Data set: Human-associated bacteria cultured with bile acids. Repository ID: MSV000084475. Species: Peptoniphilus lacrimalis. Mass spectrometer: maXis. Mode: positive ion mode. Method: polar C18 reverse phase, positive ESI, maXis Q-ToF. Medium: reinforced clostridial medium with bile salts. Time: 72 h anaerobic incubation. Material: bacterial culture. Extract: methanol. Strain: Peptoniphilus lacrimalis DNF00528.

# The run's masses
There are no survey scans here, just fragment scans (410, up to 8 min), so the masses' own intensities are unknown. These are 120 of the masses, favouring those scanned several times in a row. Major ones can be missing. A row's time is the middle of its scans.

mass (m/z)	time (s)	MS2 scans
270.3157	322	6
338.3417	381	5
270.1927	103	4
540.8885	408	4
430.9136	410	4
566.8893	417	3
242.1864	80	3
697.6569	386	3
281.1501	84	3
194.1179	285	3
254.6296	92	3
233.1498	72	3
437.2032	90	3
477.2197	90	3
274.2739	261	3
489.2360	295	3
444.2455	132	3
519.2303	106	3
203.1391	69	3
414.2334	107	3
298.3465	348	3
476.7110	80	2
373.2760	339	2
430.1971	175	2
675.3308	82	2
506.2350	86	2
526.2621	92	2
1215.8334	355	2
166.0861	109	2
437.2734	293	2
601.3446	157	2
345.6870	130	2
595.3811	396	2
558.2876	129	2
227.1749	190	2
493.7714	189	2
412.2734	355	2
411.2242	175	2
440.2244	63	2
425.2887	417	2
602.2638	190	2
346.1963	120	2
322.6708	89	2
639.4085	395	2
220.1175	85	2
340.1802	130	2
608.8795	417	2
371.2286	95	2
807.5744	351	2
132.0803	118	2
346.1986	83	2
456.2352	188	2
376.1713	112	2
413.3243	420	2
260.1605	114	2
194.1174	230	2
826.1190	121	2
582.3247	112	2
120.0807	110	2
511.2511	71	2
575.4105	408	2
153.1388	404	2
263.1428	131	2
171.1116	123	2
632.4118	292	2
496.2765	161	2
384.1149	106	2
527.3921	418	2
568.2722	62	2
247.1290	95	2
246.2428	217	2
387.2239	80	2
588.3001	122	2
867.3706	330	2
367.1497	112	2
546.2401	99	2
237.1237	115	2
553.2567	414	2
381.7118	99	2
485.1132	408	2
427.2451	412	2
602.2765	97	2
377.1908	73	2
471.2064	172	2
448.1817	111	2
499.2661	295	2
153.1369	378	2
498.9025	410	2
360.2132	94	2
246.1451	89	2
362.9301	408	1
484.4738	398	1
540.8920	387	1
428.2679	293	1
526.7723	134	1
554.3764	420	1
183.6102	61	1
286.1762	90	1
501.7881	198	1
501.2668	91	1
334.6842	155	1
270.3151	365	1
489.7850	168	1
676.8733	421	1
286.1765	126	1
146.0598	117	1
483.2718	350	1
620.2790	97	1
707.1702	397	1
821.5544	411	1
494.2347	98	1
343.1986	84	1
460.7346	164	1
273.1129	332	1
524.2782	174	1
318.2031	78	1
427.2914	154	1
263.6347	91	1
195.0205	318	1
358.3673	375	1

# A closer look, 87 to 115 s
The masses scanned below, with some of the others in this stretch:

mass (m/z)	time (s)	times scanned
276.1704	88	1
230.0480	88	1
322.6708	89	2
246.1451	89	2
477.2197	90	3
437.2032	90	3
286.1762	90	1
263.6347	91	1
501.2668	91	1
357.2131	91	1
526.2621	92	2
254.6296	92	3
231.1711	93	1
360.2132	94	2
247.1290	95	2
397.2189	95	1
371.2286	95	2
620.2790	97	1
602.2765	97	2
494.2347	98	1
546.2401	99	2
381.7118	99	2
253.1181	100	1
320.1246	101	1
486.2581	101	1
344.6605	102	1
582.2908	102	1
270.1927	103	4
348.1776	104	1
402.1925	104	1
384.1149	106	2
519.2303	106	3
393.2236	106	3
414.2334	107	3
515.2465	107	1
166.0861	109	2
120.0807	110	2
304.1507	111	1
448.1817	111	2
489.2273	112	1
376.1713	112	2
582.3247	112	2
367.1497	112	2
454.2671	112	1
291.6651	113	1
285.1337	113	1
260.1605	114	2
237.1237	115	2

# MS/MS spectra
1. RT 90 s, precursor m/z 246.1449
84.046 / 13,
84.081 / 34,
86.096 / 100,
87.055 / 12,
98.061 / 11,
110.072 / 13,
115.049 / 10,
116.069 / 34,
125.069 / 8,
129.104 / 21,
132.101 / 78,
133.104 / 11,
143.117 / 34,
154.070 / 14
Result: Likely formula C10H19N3O4 ([M+H]+, ion C10H20N3O4+). Confidence 0.84. Class: Carboxylic acids and derivatives.
Ranked candidates for C10H19N3O4 [M+H]+:
- Gly-Gly-Ile, CCC(C)C(NC(=O)CNC(=O)CN)C(=O)O: 0.35
- Gly-Gly-Leu, CC(C)CC(NC(=O)CNC(=O)CN)C(=O)O: 0.09
- none of these: 0.56
Fragment ions:
- 84.081: C5H10N+
- 86.096: C5H12N+
- 87.055: C3H7N2O+
- 98.061: C5H8NO+
- 132.101: C6H14NO2+

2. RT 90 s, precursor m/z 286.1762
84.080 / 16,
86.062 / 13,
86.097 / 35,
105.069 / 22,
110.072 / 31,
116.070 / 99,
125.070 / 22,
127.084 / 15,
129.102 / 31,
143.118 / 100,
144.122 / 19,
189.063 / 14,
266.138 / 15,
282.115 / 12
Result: Likely formula C13H23N3O4 ([M+H]+, ion C13H24N3O4+). Confidence 0.81.
Ranked candidates for C13H23N3O4 [M+H]+:
- CC(C)CC(N)C(=O)NCC(=O)N1CCCC1C(=O)O: 0.14
- Gly-Leu-Pro, CC(C)CC(NC(=O)CN)C(=O)N1CCCC1C(=O)O: 0.14
- Ile-Gly-Pro, CCC(C)C(N)C(=O)NCC(=O)N1CCCC1C(=O)O: 0.10
- Gly-Ile-Pro, CCC(C)C(NC(=O)CN)C(=O)N1CCCC1C(=O)O: 0.10
- Ala-Val-Pro, CC(N)C(=O)NC(C(=O)N1CCCC1C(=O)O)C(C)C: 0.05
- none of these: 0.47
Fragment ions:
- 84.080: C5H10N+
- 86.097: C5H12N+
- 105.069: C8H9+
- 110.072: C5H8N3+
- 116.070: C5H10NO2+
- 129.102: C6H13N2O+
- 143.118: C7H15N2O+

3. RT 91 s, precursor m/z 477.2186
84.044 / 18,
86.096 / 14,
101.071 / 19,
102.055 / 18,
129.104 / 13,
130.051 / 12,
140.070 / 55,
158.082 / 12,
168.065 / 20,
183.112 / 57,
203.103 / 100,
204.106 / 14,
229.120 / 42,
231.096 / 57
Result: Reads as magnesium adduct ion (MgC15H39N3O10S+). Confidence 0.54.

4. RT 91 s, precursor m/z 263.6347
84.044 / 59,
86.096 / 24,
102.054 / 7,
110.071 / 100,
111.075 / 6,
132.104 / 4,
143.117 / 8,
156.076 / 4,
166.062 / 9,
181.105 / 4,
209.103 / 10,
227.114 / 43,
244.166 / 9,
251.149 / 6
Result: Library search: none. Formula: undetermined.

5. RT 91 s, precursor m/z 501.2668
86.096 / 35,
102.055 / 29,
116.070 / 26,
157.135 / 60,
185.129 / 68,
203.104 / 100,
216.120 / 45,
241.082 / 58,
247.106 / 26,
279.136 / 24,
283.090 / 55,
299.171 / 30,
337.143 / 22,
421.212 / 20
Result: Ion formula probably C21H37N6O8+. Confidence 0.53.
Ranked candidates for C21H36N6O8 [M+H]+:
- CC(C)CC(NC(=O)C(C)N)C(=O)NC(CC(N)=O)C(=O)NC(CO)C(=O)N1CCCC1C(=O)O: 0.14
- CCC(C)C(N)C(=O)NC(C)C(=O)NCC(=O)NCC(=O)N1CCCC1C(=O)NC(CO)C(=O)O: 0.04
- CCC(C)C(NC(=O)C1CCCN1C(=O)CNC(=O)C(C)N)C(=O)NCC(=O)NC(CO)C(=O)O: 0.03
- none of these: 0.79
Fragment ions:
- 86.096: C5H12N+
- 102.055: C4H8NO2+
- 116.070: C5H10NO2+
- 185.129: C9H17N2O2+
- 279.136: C14H19N2O4+
- 283.090: C7H15N4O8+
- 337.143: C19H19N3O3+•

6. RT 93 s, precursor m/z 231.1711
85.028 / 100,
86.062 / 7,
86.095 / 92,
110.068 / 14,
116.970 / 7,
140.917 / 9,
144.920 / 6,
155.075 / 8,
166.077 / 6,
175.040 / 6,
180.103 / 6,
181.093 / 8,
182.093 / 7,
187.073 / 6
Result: The ion is C11H23N2O3+. This scan alone may not settle the call.

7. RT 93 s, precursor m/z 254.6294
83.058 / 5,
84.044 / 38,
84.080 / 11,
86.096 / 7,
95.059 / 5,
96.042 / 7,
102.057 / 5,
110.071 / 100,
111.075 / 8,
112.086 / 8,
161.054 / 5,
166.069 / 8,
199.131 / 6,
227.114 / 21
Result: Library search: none. Formula: undetermined.

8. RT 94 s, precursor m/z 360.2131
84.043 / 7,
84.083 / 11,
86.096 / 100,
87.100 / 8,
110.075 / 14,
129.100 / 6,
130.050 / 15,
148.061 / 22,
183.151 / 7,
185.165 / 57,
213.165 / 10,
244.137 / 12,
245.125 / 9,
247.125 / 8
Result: [M+H]+ of C16H29N3O6; a weak lead is Leu-Val-Glu, CC(C)CC(N)C(=O)NC(C(=O)NC(CCC(=O)O)C(=O)O)C(C)C or something close to it. Confidence 0.52.
Ranked candidates for C16H29N3O6 [M+H]+:
- Leu-Val-Glu, CC(C)CC(N)C(=O)NC(C(=O)NC(CCC(=O)O)C(=O)O)C(C)C: 0.28
- Ile-Val-Glu, CCC(C)C(N)C(=O)NC(C(=O)NC(CCC(=O)O)C(=O)O)C(C)C: 0.13
- none of these: 0.59
Fragment ions:
- 86.096: C5H12N+
- 130.050: C5H8NO3+
- 148.061: C5H10NO4+
- 185.165: C10H21N2O+

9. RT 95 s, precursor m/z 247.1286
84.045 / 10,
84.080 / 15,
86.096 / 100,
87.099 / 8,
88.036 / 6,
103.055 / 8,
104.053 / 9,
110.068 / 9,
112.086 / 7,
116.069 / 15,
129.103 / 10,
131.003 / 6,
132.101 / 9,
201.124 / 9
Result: Likely formula C10H18N2O5 ([M+H]+, ion C10H19N2O5+). Confidence 0.79. Class: Carboxylic acids and derivatives.
Fragment ions:
- 84.045: C4H6NO+
- 84.080: C5H10N+
- 86.096: C5H12N+
- 103.055: C8H7+
- 129.103: C6H13N2O+
- 201.124: C9H17N2O3+ (loss of CH2O2)

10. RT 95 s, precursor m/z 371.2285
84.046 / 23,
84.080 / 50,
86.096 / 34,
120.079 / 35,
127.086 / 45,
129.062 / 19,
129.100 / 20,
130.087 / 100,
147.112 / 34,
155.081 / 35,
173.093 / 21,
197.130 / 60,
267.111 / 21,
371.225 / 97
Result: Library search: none. Formula: undetermined. Low-mass fragments fit 147.112 C6H15N2O2+, 130.087 C6H12NO2+, 86.096 C5H12N+, 84.080 C5H10N+. Commonly read as 86.096 (leucine or isoleucine immonium), 84.080 (lysine or pipecolate immonium), though other structures fit.

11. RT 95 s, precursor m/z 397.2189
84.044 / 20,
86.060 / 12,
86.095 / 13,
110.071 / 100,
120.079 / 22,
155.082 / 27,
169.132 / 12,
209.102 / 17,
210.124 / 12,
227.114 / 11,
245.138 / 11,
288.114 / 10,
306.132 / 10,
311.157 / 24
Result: Ion formula probably C17H29N6O5+. This scan alone may not settle the call. Confidence 0.74.
Fragment ions:
- 84.044: C4H6NO+
- 86.060: C4H8NO+
- 110.071: C5H8N3+
- 155.082: C7H11N2O2+
- 209.102: C9H13N4O2+
- 210.124: C10H16N3O2+
- 227.114: C9H15N4O3+
- 311.157: C13H21N5O4+•

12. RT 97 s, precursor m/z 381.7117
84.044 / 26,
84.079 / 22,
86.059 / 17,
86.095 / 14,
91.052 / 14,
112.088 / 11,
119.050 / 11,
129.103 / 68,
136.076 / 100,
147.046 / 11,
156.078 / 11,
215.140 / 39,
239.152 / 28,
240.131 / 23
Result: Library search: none. Formula: undetermined. Low-mass fragments fit 136.076 C8H10NO+, 129.103 C6H13N2O+, 84.044 C4H6NO+. Commonly read as 136.076 (tyrosine immonium), 84.044 (glutamate or glutamine fragment), though other structures fit.

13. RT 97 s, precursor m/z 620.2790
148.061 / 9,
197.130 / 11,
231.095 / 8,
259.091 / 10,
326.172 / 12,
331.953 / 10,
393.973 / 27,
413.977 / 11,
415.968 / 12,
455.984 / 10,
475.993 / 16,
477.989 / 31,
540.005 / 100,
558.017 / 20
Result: The ion is C25H42N5O13+. This scan alone may not settle the call. Some main peaks are unassigned, so the spectrum may be mixed.

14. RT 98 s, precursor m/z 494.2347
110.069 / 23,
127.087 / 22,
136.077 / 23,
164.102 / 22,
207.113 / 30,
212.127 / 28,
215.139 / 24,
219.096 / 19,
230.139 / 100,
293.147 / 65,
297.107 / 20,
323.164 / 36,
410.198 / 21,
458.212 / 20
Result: Likely formula C20H35N3O11 ([M+H]+, ion C20H36N3O11+). This scan alone may not settle the call. Confidence 0.71.
Fragment ions:
- 127.087: C6H11N2O+
- 207.113: C11H15N2O2+
- 215.139: C10H19N2O3+
- 219.096: C8H15N2O5+
- 230.139: C11H20NO4+
- 458.212: C20H32N3O9+ (loss of 2 H2O)

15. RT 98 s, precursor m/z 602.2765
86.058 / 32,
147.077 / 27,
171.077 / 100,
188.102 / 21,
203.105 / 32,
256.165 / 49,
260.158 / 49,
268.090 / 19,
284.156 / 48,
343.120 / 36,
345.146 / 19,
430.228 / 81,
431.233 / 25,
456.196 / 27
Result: Likely formula C24H39N7O11 ([M+H]+, ion C24H40N7O11+). This scan alone may not settle the call. Confidence 0.89.
Fragment ions:
- 147.077: C5H11N2O3+
- 171.077: C7H11N2O3+
- 203.105: C9H11N6+
- 256.165: C12H22N3O3+
- 284.156: C8H22N5O6+
- 343.120: C8H19N6O9+
- 345.146: C18H21N2O5+

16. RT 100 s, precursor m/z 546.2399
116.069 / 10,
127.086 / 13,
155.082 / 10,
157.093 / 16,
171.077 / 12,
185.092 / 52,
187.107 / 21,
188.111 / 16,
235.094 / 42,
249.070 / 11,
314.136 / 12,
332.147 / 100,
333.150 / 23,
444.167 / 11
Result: Ion formula probably C22H36N5O11+. This scan alone may not settle the call. Confidence 0.78.
Fragment ions:
- 127.086: C6H11N2O+
- 155.082: C7H11N2O2+
- 171.077: C7H11N2O3+
- 185.092: C8H13N2O3+
- 235.094: C11H13N3O3+•

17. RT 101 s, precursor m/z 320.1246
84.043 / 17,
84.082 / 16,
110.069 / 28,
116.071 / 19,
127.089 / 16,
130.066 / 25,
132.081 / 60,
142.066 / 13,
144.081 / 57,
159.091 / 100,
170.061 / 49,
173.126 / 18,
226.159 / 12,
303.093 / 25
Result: Likely formula C15H17N3O5 ([M+H]+, ion C15H18N3O5+). This scan alone may not settle the call. Confidence 0.86.
Ranked candidates for C15H17N3O5 [M+H]+:
- Tryptophyl-Aspartate, NC(Cc1c[nH]c2ccccc12)C(=O)NC(CC(=O)O)C(=O)O: 0.35
- aspartyltryptophan, NC(CC(=O)O)C(=O)NC(Cc1c[nH]c2ccccc12)C(=O)O: 0.03
- none of these: 0.62
Fragment ions:
- 116.071: C5H10NO2+
- 130.066: C9H8N+
- 132.081: C9H10N+
- 144.081: C10H10N+
- 159.091: C10H11N2+
- 170.061: C11H8NO+

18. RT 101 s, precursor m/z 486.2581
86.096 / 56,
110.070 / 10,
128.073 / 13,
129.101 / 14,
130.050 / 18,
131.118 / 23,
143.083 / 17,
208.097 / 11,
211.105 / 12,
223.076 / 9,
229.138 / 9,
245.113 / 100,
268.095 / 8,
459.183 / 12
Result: Ion formula probably C21H36N5O8+. This scan alone may not settle the call. Confidence 0.73.
Fragment ions:
- 86.096: C5H12N+
- 130.050: C5H8NO3+
- 131.118: C6H15N2O+
- 208.097: C11H14NO3+
- 223.076: C15H11O2+
- 245.113: C10H17N2O5+

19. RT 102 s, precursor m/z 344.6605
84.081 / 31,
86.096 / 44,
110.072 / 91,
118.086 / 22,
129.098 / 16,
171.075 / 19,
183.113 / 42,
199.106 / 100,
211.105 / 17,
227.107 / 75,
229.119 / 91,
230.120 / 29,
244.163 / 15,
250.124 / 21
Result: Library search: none. Formula: undetermined. Low-mass fragments fit 118.086 C5H12NO2+, 86.096 C5H12N+, 84.081 C5H10N+. Commonly read as 86.096 (leucine or isoleucine immonium), 84.081 (lysine or pipecolate immonium), though other structures fit.

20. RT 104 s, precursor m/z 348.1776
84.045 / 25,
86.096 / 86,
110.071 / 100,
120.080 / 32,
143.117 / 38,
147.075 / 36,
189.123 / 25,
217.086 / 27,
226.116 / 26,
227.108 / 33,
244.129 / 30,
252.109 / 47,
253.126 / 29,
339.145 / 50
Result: Ion formula probably C14H26N3O7+. This scan alone may not settle the call. Confidence 0.69.
Fragment ions:
- 84.045: C4H6NO+
- 86.096: C5H12N+
- 110.071: C5H8N3+
- 120.080: C8H10N+
- 189.123: C8H17N2O3+
- 217.086: C13H13O3+
- 244.129: C10H18N3O4+
- 252.109: C12H16N2O4+•

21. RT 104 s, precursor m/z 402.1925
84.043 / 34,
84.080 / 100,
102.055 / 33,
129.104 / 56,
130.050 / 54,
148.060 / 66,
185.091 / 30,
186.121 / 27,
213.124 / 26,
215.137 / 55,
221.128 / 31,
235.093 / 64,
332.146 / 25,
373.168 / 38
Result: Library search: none. Formula: undetermined. Low-mass fragments fit 130.050 C5H8NO3+, 102.055 C4H8NO2+, 84.080 C5H10N+. Commonly read as 84.080 (lysine or pipecolate immonium), though other structures fit.

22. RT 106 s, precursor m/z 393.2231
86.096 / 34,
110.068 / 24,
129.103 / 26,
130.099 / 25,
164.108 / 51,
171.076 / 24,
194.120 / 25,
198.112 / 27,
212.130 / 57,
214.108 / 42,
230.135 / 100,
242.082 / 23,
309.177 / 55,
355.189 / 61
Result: Ion formula probably C17H33N2O8+. This scan alone may not settle the call. Confidence 0.74.
Fragment ions:
- 86.096: C5H12N+
- 129.103: C6H13N2O+
- 164.108: C10H14NO+
- 171.076: C7H11N2O3+
- 198.112: C10H16NO3+
- 212.130: C14H16N2+•
- 214.108: C10H16NO4+

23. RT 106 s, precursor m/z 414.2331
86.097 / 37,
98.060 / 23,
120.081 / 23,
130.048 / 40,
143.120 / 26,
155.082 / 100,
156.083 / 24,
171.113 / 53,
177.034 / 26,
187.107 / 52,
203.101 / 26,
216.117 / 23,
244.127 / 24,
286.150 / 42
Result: Ion formula probably C18H32N5O6+. This scan alone may not settle the call. Confidence 0.78.
Ranked candidates for C18H31N5O6 [M+H]+:
- CC(C)CC(NC(=O)CNC(=O)C1CCCN1)C(=O)NC(CCC(N)=O)C(=O)O: 0.15
- none of these: 0.85
Fragment ions:
- 86.097: C5H12N+
- 98.060: C5H8NO+
- 120.081: C8H10N+
- 155.082: C7H11N2O2+
- 171.113: C8H15N2O2+
- 187.107: C8H15N2O3+
- 286.150: C11H20N5O4+

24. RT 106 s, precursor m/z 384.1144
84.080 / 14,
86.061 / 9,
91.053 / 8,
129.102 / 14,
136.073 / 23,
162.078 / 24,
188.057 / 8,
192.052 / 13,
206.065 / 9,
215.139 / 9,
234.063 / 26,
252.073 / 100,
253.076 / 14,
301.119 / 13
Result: [M+H]+ of C14H17N5O8, probably S-N6-succinyladenosine, O=C(O)CC(Nc1ncnc2c1ncn2C1OC(CO)C(O)C1O)C(=O)O. Confidence 0.78.
Ranked candidates for C14H17N5O8 [M+H]+:
- S-N6-succinyladenosine, O=C(O)CC(Nc1ncnc2c1ncn2C1OC(CO)C(O)C1O)C(=O)O: 0.78
- none of these: 0.22
Fragment ions:
- 84.080: C5H10N+
- 86.061: C4H8NO+
- 129.102: C6H13N2O+
- 162.078: C7H8N5+
- 188.057: C8H6N5O+
- 192.052: C7H6N5O2+
- 206.065: C7H12NO6+
- 234.063: C9H8N5O3+
- 252.073: C9H10N5O4+ (piece *n1cnc2c(NC(CC(=O)O)C(=O)O)ncnc21)

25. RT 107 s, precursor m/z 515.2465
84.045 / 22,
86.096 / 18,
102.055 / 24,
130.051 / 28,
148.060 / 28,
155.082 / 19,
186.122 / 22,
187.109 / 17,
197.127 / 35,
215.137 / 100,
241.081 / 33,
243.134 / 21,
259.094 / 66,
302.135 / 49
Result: Ion formula probably C21H35N6O9+. Confidence 0.53.
Fragment ions:
- 84.045: C4H6NO+
- 86.096: C5H12N+
- 102.055: C4H8NO2+
- 148.060: C5H10NO4+
- 155.082: C7H11N2O2+
- 187.109: C8H15N2O3+
- 197.127: C8H15N5O+•
- 241.081: C10H13N2O5+
- 302.135: C12H20N3O6+

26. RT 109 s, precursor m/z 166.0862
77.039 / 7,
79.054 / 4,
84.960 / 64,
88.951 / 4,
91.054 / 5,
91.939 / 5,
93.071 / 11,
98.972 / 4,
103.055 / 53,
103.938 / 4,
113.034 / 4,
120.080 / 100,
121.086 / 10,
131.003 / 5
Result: [M+H]+ of C9H11NO2, probably Phenylalanine, NC(Cc1ccccc1)C(=O)O. Confidence 0.87.
Ranked candidates for C9H11NO2 [M+H]+:
- Phenylalanine, NC(Cc1ccccc1)C(=O)O: 0.87
- none of these: 0.13
Fragment ions:
- 77.039: C6H5+ phenyl
- 91.054: C7H7+ benzyl/tropylium
- 93.071: C7H9+ (piece *Cc1ccccc1)
- 103.055: C8H7+ (loss of CH5NO2)
- 120.080: C8H10N+ phenylalanine immonium

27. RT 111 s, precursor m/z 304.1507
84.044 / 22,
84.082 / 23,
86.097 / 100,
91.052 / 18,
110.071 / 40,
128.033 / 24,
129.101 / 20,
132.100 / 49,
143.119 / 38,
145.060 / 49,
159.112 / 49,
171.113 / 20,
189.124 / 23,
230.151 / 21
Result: Ion formula probably C12H22N3O6+.

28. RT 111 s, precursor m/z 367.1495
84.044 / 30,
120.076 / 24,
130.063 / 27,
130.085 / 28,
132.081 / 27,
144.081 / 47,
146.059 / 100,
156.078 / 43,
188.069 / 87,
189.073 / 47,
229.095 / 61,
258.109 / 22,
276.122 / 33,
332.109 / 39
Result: Likely formula C17H22N2O7 ([M+H]+, ion C17H23N2O7+). Confidence 0.81.
Ranked candidates for C17H22N2O7 [M+H]+:
- 1-beta-D-Glucopyranosyl-L-tryptophan, NC(Cc1cn(C2OC(CO)C(O)C(O)C2O)c2ccccc12)C(=O)O: 0.38
- O=C(O)C(Cc1c[nH]c2ccccc12)NCC(=O)C(O)C(O)C(O)CO: 0.05
- N-(1-Deoxy-1-fructosyl)tryptophan, O=C(O)C(Cc1c[nH]c2ccccc12)NCC1(O)OC(CO)C(O)C1O: 0.04
- none of these: 0.53
Fragment ions:
- 84.044: C4H6NO+
- 132.081: C9H10N+
- 144.081: C10H10N+
- 146.059: C9H8NO+
- 229.095: C10H15NO5+•
- 258.109: C12H18O6+•
- 276.122: C15H18NO4+ (loss of C2H5NO3)

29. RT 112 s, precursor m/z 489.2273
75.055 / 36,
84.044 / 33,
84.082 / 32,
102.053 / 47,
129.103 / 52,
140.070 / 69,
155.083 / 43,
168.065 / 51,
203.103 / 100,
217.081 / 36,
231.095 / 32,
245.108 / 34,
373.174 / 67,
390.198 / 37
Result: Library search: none. Formula: undetermined. Low-mass fragments fit 84.044 C4H6NO+, 75.055 C2H7N2O+. Commonly read as 84.044 (glutamate or glutamine fragment), though other structures fit.

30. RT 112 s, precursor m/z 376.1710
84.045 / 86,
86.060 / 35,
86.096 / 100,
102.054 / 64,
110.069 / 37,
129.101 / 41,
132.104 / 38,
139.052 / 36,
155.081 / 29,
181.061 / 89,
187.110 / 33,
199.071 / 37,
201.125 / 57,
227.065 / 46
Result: Ion formula probably C15H26N3O8+. This scan alone may not settle the call. Confidence 0.89.
Ranked candidates for C15H25N3O8 [M+H]+:
- Glu-Asp-Leu, CC(C)CC(NC(=O)C(CC(=O)O)NC(=O)C(N)CCC(=O)O)C(=O)O: 0.16
- Glu-Asp-Ile, CCC(C)C(NC(=O)C(CC(=O)O)NC(=O)C(N)CCC(=O)O)C(=O)O: 0.09
- Asp-Glu-Ile, CCC(C)C(NC(=O)C(CCC(=O)O)NC(=O)C(N)CC(=O)O)C(=O)O: 0.07
- Asp-Glu-Leu, CC(C)CC(NC(=O)C(CCC(=O)O)NC(=O)C(N)CC(=O)O)C(=O)O: 0.06
- Asp-Ile-Glu, CCC(C)C(NC(=O)C(N)CC(=O)O)C(=O)NC(CCC(=O)O)C(=O)O: 0.04
- none of these: 0.58
Fragment ions:
- 84.045: C4H6NO+
- 86.060: C4H8NO+
- 86.096: C5H12N+
- 102.054: C4H8NO2+
- 155.081: C7H11N2O2+
- 181.061: C8H9N2O3+
- 187.110: C11H13N3+•
- 199.071: C8H11N2O4+
- 201.125: C12H15N3+•
- 227.065: C9H11N2O5+

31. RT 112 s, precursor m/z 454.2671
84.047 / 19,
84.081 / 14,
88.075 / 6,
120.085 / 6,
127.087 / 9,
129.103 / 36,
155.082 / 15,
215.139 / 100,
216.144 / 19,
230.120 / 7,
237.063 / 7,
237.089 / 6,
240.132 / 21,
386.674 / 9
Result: Likely formula C21H35N5O6 ([M+H]+, ion C21H36N5O6+). This scan alone may not settle the call. Confidence 0.89.
Ranked candidates for C21H35N5O6 [M+H]+:
- CC(C)C(NC(=O)C1CCCN1C(=O)C(CCCCN)NC(=O)C1CCC(=O)N1)C(=O)O (in silico): 0.18
- none of these: 0.82
Fragment ions:
- 84.081: C5H10N+
- 127.087: C6H11N2O+
- 129.103: C6H13N2O+
- 155.082: C7H11N2O2+
- 215.139: C10H19N2O3+

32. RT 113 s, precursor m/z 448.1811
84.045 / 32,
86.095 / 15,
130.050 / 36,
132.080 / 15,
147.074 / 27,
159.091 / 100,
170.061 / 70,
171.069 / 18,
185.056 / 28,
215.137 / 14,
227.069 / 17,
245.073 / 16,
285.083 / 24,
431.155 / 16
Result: Ion formula probably C20H26N5O7+. This scan alone may not settle the call. Confidence 0.73.
Ranked candidates for C20H25N5O7 [M+H]+:
- NC(=O)CCC(NC(=O)C(CC(=O)O)NC(=O)C(N)Cc1c[nH]c2ccccc12)C(=O)O: 0.14
- NC(=O)CC(NC(=O)C(CCC(=O)O)NC(=O)C(N)Cc1c[nH]c2ccccc12)C(=O)O: 0.07
- NC(=O)CC(NC(=O)C(Cc1c[nH]c2ccccc12)NC(=O)C(N)CCC(=O)O)C(=O)O: 0.03
- none of these: 0.76
Fragment ions:
- 84.045: C4H6NO+
- 130.050: C5H8NO3+
- 132.080: C9H10N+
- 159.091: C10H11N2+
- 170.061: C11H8NO+
- 185.056: C7H9N2O4+
- 227.069: C14H11O3+
- 285.083: C10H13N4O6+
- 431.155: C20H23N4O7+ (loss of NH3)

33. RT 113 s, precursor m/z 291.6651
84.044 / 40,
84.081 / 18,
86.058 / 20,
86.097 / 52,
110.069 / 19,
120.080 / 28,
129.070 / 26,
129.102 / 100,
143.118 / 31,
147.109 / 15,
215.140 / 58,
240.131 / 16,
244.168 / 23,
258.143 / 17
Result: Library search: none. Formula: undetermined. Low-mass fragments fit 86.097 C5H12N+, 84.081 C5H10N+, 84.044 C4H6NO+. Commonly read as 86.097 (leucine or isoleucine immonium), 84.081 (lysine or pipecolate immonium), 84.044 (glutamate or glutamine fragment), though other structures fit.

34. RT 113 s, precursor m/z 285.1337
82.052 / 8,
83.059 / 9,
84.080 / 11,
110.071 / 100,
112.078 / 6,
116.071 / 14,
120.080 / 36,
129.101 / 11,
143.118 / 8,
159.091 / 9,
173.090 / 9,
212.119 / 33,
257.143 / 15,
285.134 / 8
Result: [M+H]+ of C15H16N4O2; a weak lead is CYCLO(-HIS-PHE), O=C1NC(Cc2cnc[nH]2)C(=O)NC1Cc1ccccc1 or something close to it. Confidence 0.58.
Fragment ions:
- 83.059: C4H7N2+
- 84.080: C5H10N+
- 110.071: C5H8N3+
- 116.071: C5H10NO2+
- 159.091: C10H11N2+
- 212.119: C13H14N3+ (loss of C2H3NO2)
- 285.134: C15H17N4O2+ (precursor)

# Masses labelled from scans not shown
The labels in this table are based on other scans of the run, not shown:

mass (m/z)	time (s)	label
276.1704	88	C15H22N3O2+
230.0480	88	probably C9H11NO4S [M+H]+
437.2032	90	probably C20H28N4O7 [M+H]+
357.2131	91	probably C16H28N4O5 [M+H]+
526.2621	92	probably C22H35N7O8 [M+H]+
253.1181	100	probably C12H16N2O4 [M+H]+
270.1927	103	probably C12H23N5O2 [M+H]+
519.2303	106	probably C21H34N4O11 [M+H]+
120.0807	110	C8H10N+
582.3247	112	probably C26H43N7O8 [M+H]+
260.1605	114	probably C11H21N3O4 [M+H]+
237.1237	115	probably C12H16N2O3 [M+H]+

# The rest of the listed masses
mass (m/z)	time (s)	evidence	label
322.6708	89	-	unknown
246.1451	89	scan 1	probably C10H19N3O4 [M+H]+
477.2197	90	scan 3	probably a magnesium adduct ion
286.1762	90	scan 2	probably C13H23N3O4 [M+H]+
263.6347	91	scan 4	unknown
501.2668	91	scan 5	tentatively C21H37N6O8+
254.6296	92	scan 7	unknown
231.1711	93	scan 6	probably C11H23N2O3+
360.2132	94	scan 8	tentatively Leu-Val-Glu or an isomer, C16H29N3O6 [M+H]+
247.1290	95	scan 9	probably C10H18N2O5 [M+H]+
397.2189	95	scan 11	tentatively C17H29N6O5+
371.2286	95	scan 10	unknown
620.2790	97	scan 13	probably C25H42N5O13+ (the spectrum may be mixed)
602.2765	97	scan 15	probably C24H39N7O11 [M+H]+
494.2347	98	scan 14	probably C20H35N3O11 [M+H]+
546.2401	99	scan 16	tentatively C22H36N5O11+
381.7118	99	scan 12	unknown
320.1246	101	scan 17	probably C15H17N3O5 [M+H]+
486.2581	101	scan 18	tentatively C21H36N5O8+
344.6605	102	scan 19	unknown
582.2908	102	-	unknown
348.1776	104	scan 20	tentatively C14H26N3O7+
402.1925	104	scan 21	unknown
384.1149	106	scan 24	likely S-N6-succinyladenosine, C14H17N5O8 [M+H]+
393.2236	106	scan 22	tentatively C17H33N2O8+
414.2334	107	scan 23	tentatively C18H32N5O6+
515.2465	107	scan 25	tentatively C21H35N6O9+
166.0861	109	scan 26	likely Phenylalanine, C9H11NO2 [M+H]+
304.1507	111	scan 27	tentatively C12H22N3O6+
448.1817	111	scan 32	tentatively C20H26N5O7+
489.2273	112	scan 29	unknown
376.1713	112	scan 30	tentatively C15H26N3O8+
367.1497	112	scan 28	probably C17H22N2O7 [M+H]+
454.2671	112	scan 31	probably C21H35N5O6 [M+H]+
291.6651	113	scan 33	unknown
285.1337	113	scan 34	tentatively CYCLO(-HIS-PHE) or an isomer, C15H16N4O2 [M+H]+